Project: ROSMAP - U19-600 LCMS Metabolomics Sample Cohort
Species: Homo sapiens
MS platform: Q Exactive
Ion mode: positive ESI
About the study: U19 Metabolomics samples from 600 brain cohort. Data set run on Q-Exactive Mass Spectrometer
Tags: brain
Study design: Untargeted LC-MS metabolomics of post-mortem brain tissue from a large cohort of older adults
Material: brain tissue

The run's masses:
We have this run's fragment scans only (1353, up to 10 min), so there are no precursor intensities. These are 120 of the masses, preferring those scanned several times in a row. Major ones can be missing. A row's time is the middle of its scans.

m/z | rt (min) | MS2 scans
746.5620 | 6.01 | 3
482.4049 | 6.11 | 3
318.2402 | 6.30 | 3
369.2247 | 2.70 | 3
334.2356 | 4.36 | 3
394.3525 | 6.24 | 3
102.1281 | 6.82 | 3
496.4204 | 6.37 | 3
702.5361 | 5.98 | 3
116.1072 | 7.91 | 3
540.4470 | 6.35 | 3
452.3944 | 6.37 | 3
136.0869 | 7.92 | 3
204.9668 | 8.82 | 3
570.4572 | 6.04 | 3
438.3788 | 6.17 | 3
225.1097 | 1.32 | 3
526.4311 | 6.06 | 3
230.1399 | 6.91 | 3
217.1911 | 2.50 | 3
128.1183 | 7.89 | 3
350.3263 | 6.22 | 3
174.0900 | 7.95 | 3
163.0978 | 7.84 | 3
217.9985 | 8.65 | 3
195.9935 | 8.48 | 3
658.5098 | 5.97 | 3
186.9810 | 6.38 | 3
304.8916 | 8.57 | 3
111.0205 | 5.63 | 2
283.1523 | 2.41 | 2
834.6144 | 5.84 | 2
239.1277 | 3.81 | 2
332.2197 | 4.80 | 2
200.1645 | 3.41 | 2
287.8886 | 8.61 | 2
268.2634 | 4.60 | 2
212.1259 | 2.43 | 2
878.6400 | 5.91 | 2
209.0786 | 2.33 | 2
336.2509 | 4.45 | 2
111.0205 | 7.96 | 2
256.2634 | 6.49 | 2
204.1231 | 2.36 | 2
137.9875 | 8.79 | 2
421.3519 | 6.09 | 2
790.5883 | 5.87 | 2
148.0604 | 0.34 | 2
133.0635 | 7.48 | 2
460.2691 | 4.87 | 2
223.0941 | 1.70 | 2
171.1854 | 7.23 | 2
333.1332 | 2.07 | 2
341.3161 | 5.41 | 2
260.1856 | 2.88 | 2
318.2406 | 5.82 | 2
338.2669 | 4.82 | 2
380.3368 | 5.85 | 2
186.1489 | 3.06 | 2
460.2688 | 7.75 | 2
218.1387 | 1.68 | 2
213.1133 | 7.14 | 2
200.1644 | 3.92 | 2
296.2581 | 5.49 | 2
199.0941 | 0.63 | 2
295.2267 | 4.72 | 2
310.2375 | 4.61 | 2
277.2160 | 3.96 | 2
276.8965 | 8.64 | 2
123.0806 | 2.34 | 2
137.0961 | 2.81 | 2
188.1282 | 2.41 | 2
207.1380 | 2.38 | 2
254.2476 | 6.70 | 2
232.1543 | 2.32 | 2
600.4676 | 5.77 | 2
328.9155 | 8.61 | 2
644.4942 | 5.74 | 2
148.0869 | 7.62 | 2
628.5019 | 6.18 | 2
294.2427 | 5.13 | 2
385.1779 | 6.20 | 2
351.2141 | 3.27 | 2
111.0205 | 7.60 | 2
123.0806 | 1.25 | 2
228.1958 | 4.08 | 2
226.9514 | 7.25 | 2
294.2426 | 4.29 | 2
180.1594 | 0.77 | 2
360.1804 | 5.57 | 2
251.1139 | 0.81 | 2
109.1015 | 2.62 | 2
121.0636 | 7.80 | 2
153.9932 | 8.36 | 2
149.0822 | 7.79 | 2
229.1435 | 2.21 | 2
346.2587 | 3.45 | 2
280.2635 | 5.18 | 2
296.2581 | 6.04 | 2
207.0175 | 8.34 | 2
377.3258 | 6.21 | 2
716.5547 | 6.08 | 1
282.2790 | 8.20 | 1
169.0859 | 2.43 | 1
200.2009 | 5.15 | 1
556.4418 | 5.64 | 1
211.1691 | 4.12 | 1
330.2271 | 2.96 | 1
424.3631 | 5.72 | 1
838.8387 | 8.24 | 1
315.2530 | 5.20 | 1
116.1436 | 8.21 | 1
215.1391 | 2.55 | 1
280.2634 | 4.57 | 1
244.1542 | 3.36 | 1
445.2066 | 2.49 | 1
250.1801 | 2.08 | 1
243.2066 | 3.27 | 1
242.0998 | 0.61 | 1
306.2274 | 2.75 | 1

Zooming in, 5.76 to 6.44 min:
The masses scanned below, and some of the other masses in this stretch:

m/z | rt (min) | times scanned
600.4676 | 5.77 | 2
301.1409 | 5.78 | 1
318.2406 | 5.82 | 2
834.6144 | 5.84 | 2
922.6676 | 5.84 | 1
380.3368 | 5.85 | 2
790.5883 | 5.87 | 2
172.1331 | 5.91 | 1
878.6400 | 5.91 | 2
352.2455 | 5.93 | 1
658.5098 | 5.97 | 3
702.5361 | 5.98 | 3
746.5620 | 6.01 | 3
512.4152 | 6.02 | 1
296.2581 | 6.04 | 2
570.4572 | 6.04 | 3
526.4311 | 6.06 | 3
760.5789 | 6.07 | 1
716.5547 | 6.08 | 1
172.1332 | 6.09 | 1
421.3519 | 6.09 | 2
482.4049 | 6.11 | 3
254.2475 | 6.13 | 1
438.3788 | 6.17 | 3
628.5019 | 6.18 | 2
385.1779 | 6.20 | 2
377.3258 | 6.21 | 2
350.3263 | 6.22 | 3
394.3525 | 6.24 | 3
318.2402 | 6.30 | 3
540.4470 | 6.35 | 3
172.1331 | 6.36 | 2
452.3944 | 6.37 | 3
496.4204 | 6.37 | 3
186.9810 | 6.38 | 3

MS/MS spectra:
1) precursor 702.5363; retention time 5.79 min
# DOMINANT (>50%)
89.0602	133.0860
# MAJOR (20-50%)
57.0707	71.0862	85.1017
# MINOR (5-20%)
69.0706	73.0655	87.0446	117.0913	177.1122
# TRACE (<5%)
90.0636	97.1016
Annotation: Likely formula C35H72O12 ([M+NH4]+, ion C35H76NO12+). Likely class: Organooxygen compounds.
Fragment ions:
- 57.0707 = C4H9+
- 69.0706 = C5H9+
- 71.0862 = C5H11+
- 73.0655 = C4H9O+
- 85.1017 = C6H13+
- 87.0446 = C4H7O2+
- 89.0602 = C4H9O2+
- 117.0913 = C6H13O2+
- 133.0860 = C6H13O3+
- 177.1122 = C8H17O4+

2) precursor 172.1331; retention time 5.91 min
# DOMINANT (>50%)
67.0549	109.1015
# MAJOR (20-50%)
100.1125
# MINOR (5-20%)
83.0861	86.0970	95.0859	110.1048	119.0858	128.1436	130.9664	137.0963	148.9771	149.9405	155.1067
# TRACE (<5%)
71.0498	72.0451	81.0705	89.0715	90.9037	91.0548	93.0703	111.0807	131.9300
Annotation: The ion is C9H18NO2+.
Fragment ions:
- 67.0549 = C5H7+ loss of C4H11NO2
- 81.0705 = C6H9+ loss of C3H9NO2
- 83.0861 = C6H11+ loss of C3H7NO2
- 95.0859 = C7H11+ loss of C2H7NO2
- 109.1015 = C8H13+ loss of CH5NO2
- 111.0807 = C7H11O+ loss of C2H7NO
- 119.0858 = C9H11+ loss of 2 H2O + NH3
- 137.0963 = C9H13O+ loss of H2O + NH3
- 155.1067 = C9H15O2+ loss of NH3

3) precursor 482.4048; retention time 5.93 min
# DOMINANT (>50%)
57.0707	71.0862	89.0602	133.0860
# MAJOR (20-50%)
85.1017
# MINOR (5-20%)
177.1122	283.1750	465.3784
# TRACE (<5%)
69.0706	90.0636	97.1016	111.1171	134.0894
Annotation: Likely formula C25H52O7 ([M+NH4]+, ion C25H56NO7+). Likely class: Organooxygen compounds.
Fragment ions:
- 57.0707 = C4H9+
- 69.0706 = C5H9+
- 71.0862 = C5H11+
- 85.1017 = C6H13+
- 283.1750 = C12H27O7+ loss of C13H29N
- 465.3784 = C25H53O7+ loss of NH3

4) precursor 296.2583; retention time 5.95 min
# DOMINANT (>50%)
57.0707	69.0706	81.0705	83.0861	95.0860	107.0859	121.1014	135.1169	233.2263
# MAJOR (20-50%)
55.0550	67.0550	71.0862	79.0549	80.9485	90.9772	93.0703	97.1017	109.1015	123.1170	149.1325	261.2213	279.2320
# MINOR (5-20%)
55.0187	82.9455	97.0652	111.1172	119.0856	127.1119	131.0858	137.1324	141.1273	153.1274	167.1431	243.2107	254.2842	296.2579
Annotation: The ion is C18H34NO2+.
Fragment ions:
- 55.0187 = C3H3O+
- 55.0550 = C4H7+
- 57.0707 = C4H9+
- 67.0550 = C5H7+
- 69.0706 = C5H9+
- 71.0862 = C5H11+
- 79.0549 = C6H7+
- 81.0705 = C6H9+
- 83.0861 = C6H11+
- 93.0703 = C7H9+
- 95.0860 = C7H11+
- 97.0652 = C6H9O+ loss of C12H25NO
- 97.1017 = C7H13+ loss of C11H21NO2
- 107.0859 = C8H11+ loss of C10H23NO2
- 109.1015 = C8H13+ loss of C10H21NO2
- 111.1172 = C8H15+ loss of C10H19NO2
- 119.0856 = C9H11+
- 121.1014 = C9H13+ loss of C9H21NO2
- 123.1170 = C9H15+ loss of C9H19NO2
- 127.1119 = C8H15O+ loss of C10H19NO
- 131.0858 = C10H11+
- 135.1169 = C10H15+ loss of C8H19NO2
- 137.1324 = C10H17+ loss of C8H17NO2
- 141.1273 = C9H17O+ loss of C9H17NO
- 149.1325 = C11H17+ loss of C7H17NO2
- 153.1274 = C10H17O+ loss of C8H17NO
- 167.1431 = C11H19O+ loss of C7H15NO
- 233.2263 = C17H29+ loss of CH5NO2
- 243.2107 = C18H27+ loss of 2 H2O + NH3
- 261.2213 = C18H29O+ loss of H2O + NH3
- 279.2320 = C18H31O2+ loss of NH3
- 296.2579 = C18H34NO2+ precursor

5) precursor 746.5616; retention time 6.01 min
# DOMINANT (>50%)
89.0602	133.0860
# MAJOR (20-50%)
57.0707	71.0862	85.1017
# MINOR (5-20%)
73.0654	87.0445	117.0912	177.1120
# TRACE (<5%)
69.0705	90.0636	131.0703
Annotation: Likely formula C37H76O13 ([M+NH4]+, ion C37H80NO13+). Likely class: Organooxygen compounds.
Fragment ions:
- 57.0707 = C4H9+
- 71.0862 = C5H11+
- 73.0654 = C4H9O+
- 85.1017 = C6H13+
- 87.0445 = C4H7O2+
- 89.0602 = C4H9O2+
- 117.0912 = C6H13O2+
- 133.0860 = C6H13O3+
- 177.1120 = C8H17O4+

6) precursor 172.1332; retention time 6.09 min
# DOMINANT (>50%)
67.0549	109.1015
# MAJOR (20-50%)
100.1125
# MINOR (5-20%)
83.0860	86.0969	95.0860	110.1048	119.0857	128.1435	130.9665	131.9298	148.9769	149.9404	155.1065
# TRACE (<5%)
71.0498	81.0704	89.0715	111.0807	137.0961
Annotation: The ion is C9H18NO2+.
Fragment ions:
- 67.0549 = C5H7+ loss of C4H11NO2
- 81.0704 = C6H9+ loss of C3H9NO2
- 83.0860 = C6H11+ loss of C3H7NO2
- 95.0860 = C7H11+ loss of C2H7NO2
- 109.1015 = C8H13+ loss of CH5NO2
- 111.0807 = C7H11O+ loss of C2H7NO
- 119.0857 = C9H11+ loss of 2 H2O + NH3
- 137.0961 = C9H13O+ loss of H2O + NH3
- 155.1065 = C9H15O2+ loss of NH3

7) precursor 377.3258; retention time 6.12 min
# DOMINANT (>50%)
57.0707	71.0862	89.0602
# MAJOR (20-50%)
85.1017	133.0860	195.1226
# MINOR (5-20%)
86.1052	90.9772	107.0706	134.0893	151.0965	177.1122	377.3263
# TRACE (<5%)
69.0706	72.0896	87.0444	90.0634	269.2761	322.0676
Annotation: [M+H]+ of C21H44O5; a weak lead is 2-[2-[2-(2-tridecoxyethoxy)ethoxy]ethoxy]ethanol, CCCCCCCCCCCCCOCCOCCOCCOCCO or something close to it. Likely class: Organooxygen compounds.
Fragment ions:
- 57.0707 = C4H9+
- 71.0862 = C5H11+
- 85.1017 = C6H13+
- 107.0706 = C4H11O3+
- 151.0965 = C6H15O4+
- 195.1226 = C8H19O5+ loss of C13H26
- 377.3263 = C21H45O5+ precursor

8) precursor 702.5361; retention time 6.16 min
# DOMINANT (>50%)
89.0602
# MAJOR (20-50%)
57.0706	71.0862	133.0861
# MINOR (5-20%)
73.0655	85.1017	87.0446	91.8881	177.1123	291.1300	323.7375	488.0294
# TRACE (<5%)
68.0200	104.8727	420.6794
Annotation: Likely formula C35H72O12 ([M+NH4]+, ion C35H76NO12+).
Fragment ions:
- 57.0706 = C4H9+
- 71.0862 = C5H11+
- 73.0655 = C4H9O+
- 85.1017 = C6H13+
- 87.0446 = C4H7O2+
- 89.0602 = C4H9O2+
- 133.0861 = C6H13O3+
- 177.1123 = C8H17O4+

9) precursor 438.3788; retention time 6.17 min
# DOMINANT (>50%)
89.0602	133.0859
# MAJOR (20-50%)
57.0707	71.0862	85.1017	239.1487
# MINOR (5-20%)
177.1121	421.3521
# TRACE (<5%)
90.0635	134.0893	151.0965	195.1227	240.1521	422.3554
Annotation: Likely formula C23H48O6 ([M+NH4]+, ion C23H52NO6+). Likely class: Organooxygen compounds.
Fragment ions:
- 57.0707 = C4H9+
- 71.0862 = C5H11+
- 85.1017 = C6H13+
- 151.0965 = C6H15O4+
- 195.1227 = C8H19O5+
- 239.1487 = C10H23O6+ loss of C13H29N

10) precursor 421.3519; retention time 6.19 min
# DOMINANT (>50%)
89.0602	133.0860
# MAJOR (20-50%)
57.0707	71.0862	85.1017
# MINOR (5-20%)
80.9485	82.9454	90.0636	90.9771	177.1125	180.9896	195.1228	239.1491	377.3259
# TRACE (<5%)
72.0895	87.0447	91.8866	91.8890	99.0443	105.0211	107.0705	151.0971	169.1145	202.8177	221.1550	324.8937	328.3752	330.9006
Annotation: Appears at about the same time as scan 9, and together they fit one molecule, C23H48O6, as [M+NH4]+ there and [M+H]+ here. That would make the ion C23H49O6+.
Candidates for C23H48O6 [M+H]+, with the chance of each:
- 2-[2-[2-[2-(2-tridecoxyethoxy)ethoxy]ethoxy]ethoxy]ethanol, CCCCCCCCCCCCCOCCOCCOCCOCCOCCO (48%)
- something else (52%)
Fragment ions:
- 57.0707 = C4H9+
- 71.0862 = C5H11+
- 85.1017 = C6H13+
- 99.0443 = C5H7O2+
- 151.0971 = C6H15O4+
- 195.1228 = C8H19O5+
- 239.1491 = C10H23O6+ loss of C13H26

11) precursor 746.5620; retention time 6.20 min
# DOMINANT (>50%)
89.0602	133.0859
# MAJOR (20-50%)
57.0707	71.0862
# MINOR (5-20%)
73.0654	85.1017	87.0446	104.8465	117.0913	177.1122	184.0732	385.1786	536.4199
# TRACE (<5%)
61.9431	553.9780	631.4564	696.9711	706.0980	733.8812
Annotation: Likely formula C37H76O13 ([M+NH4]+, ion C37H80NO13+). Likely class: Organooxygen compounds.
Fragment ions:
- 57.0707 = C4H9+
- 71.0862 = C5H11+
- 73.0654 = C4H9O+
- 85.1017 = C6H13+
- 87.0446 = C4H7O2+
- 89.0602 = C4H9O2+
- 117.0913 = C6H13O2+
- 133.0859 = C6H13O3+
- 177.1122 = C8H17O4+

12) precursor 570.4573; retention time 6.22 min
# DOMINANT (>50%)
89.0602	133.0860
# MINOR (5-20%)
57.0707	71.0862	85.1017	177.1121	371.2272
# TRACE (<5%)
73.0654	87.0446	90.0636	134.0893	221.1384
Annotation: Likely formula C29H60O9 ([M+NH4]+, ion C29H64NO9+). Likely class: Organooxygen compounds.
Candidates for C29H60O9 [M+NH4]+, with the chance of each:
- CCCCCCCCCCCC(C)OCCOCCOCCOCCOCCOCCOCCOCCO (26%)
- CCCCCCCCCCCCCOCCOCCOCCOCCOCCOCCOCCOCCO (14%)
- CCCCCCCCCCC(CC)OCCOCCOCCOCCOCCOCCOCCOCCO (in silico) (4%)
- CCCCCCC(CCCCCC)OCCOCCOCCOCCOCCOCCOCCOCCO (in silico) (3%)
- something else (53%)
Fragment ions:
- 57.0707 = C4H9+
- 71.0862 = C5H11+
- 85.1017 = C6H13+
- 87.0446 = C4H7O2+
- 89.0602 = C4H9O2+
- 133.0860 = C6H13O3+
- 177.1121 = C8H17O4+

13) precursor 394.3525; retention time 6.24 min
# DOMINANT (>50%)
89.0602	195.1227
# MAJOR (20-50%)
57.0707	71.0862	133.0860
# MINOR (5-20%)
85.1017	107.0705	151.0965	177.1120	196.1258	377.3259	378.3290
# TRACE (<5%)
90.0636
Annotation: Appears at about the same time as scan 7, and together they fit one molecule, C21H44O5, as [M+H]+ there and [M+NH4]+ here. That would make the ion C21H48NO5+.
Fragment ions:
- 57.0707 = C4H9+
- 71.0862 = C5H11+
- 85.1017 = C6H13+
- 107.0705 = C4H11O3+
- 151.0965 = C6H15O4+
- 195.1227 = C8H19O5+ loss of C13H29N

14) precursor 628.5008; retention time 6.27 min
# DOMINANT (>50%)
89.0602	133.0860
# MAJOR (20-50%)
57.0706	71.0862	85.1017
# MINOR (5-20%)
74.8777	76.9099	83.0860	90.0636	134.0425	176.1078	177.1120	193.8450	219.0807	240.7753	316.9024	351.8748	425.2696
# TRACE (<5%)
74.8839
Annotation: Likely formula C32H66O10 ([M+NH4]+, ion C32H70NO10+). Likely class: Organooxygen compounds.
Candidates for C32H66O10 [M+NH4]+, with the chance of each:
- CCCCCCCCCCCCCCOCCOCCOCCOCCOCCOCCOCCOCCOCCO (50%)
- something else (50%)
Fragment ions:
- 57.0706 = C4H9+
- 71.0862 = C5H11+
- 83.0860 = C6H11+
- 85.1017 = C6H13+
- 89.0602 = C4H9O2+
- 133.0860 = C6H13O3+
- 176.1078 = C11H14NO+
- 177.1120 = C8H17O4+

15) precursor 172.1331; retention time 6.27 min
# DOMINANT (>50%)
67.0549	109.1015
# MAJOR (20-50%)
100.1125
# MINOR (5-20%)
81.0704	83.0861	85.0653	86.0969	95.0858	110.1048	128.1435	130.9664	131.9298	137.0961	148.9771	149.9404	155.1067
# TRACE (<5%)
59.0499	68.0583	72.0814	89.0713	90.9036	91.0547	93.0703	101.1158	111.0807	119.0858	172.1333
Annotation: The ion is C9H18NO2+.
Fragment ions:
- 67.0549 = C5H7+ loss of C4H11NO2
- 81.0704 = C6H9+ loss of C3H9NO2
- 83.0861 = C6H11+ loss of C3H7NO2
- 85.0653 = C5H9O+ loss of C4H9NO
- 93.0703 = C7H9+
- 95.0858 = C7H11+ loss of C2H7NO2
- 109.1015 = C8H13+ loss of CH5NO2
- 119.0858 = C9H11+ loss of 2 H2O + NH3
- 137.0961 = C9H13O+ loss of H2O + NH3
- 155.1067 = C9H15O2+ loss of NH3
- 172.1333 = C9H18NO2+ precursor

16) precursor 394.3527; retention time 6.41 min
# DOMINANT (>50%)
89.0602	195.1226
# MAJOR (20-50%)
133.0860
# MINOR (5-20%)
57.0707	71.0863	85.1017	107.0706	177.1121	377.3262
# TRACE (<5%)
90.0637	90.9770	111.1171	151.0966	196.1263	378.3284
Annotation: This mass peaks at the same time as that of scan 7, and together they fit one molecule, C21H44O5, as [M+H]+ there and [M+NH4]+ here. So this ion is probably C21H48NO5+.
Fragment ions:
- 57.0707 = C4H9+
- 71.0863 = C5H11+
- 85.1017 = C6H13+
- 107.0706 = C4H11O3+
- 151.0966 = C6H15O4+
- 195.1226 = C8H19O5+ loss of C13H29N
- 377.3262 = C21H45O5+ loss of NH3

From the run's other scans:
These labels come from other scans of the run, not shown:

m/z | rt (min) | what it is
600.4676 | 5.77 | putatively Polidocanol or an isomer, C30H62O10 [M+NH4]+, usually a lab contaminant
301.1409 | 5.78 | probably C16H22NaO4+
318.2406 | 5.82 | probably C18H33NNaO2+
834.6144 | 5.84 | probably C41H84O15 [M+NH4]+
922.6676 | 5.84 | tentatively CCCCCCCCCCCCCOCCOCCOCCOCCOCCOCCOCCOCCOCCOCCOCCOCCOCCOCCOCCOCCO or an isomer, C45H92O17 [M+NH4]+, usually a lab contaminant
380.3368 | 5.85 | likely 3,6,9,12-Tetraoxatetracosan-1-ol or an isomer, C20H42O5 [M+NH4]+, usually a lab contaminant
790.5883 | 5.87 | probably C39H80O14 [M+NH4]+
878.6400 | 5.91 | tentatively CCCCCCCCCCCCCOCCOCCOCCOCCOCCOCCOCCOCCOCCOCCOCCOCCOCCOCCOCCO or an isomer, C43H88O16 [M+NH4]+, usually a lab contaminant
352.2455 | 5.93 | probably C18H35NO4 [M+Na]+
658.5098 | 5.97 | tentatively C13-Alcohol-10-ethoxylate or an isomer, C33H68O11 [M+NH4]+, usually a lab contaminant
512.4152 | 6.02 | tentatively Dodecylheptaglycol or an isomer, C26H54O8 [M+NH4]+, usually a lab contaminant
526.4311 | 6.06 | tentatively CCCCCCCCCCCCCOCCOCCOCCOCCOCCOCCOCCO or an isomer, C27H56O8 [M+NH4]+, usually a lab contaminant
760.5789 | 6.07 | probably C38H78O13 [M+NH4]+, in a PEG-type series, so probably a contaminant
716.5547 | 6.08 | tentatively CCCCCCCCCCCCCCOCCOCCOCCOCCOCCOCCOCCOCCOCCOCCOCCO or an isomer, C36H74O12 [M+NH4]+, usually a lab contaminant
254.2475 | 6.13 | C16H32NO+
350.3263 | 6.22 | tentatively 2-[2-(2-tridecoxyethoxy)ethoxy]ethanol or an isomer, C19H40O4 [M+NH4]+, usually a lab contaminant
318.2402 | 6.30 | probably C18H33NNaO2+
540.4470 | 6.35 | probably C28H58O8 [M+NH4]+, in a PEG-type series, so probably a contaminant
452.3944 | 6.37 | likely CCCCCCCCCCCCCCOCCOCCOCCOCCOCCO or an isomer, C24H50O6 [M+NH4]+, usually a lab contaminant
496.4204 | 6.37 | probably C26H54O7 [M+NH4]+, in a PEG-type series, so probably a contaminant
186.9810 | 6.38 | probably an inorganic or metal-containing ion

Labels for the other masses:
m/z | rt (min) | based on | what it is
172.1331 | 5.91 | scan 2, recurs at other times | C9H18NO2+ (perhaps background, or a peak's tail)
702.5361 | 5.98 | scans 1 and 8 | probably C35H72O12 [M+NH4]+
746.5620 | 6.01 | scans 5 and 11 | probably C37H76O13 [M+NH4]+
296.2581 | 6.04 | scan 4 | C18H34NO2+
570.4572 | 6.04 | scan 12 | probably C29H60O9 [M+NH4]+, in a PEG-type series, so probably a contaminant
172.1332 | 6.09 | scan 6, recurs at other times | C9H18NO2+ (perhaps background, or a peak's tail)
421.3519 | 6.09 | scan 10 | probably C23H48O6 [M+H]+
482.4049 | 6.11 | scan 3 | probably C25H52O7 [M+NH4]+, in a PEG-type series, so probably a contaminant
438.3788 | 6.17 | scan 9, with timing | probably [M+NH4]+ of the molecule that gives 421.3519 (C23H48O6)
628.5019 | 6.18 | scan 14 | probably C32H66O10 [M+NH4]+, in a PEG-type series, so probably a contaminant
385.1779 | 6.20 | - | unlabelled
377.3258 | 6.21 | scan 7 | tentatively 2-[2-[2-(2-tridecoxyethoxy)ethoxy]ethoxy]ethanol or an isomer, C21H44O5 [M+H]+, usually a lab contaminant
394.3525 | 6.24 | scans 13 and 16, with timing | probably [M+NH4]+ of the molecule that gives 377.3258 (C21H44O5), usually a lab contaminant
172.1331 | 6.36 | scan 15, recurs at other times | C9H18NO2+ (perhaps background, or a peak's tail)

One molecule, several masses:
- At 6.09 min, 2 masses probably come from one molecule, C23H48O6: 421.3519 [M+H]+ and 438.3788 [M+NH4]+.
- At 6.21 min, 2 masses probably come from one molecule, tentatively 2-[2-[2-(2-tridecoxyethoxy)ethoxy]ethoxy]ethanol or an isomer (C21H44O5), usually a lab contaminant: 377.3258 [M+H]+ and 394.3525 [M+NH4]+.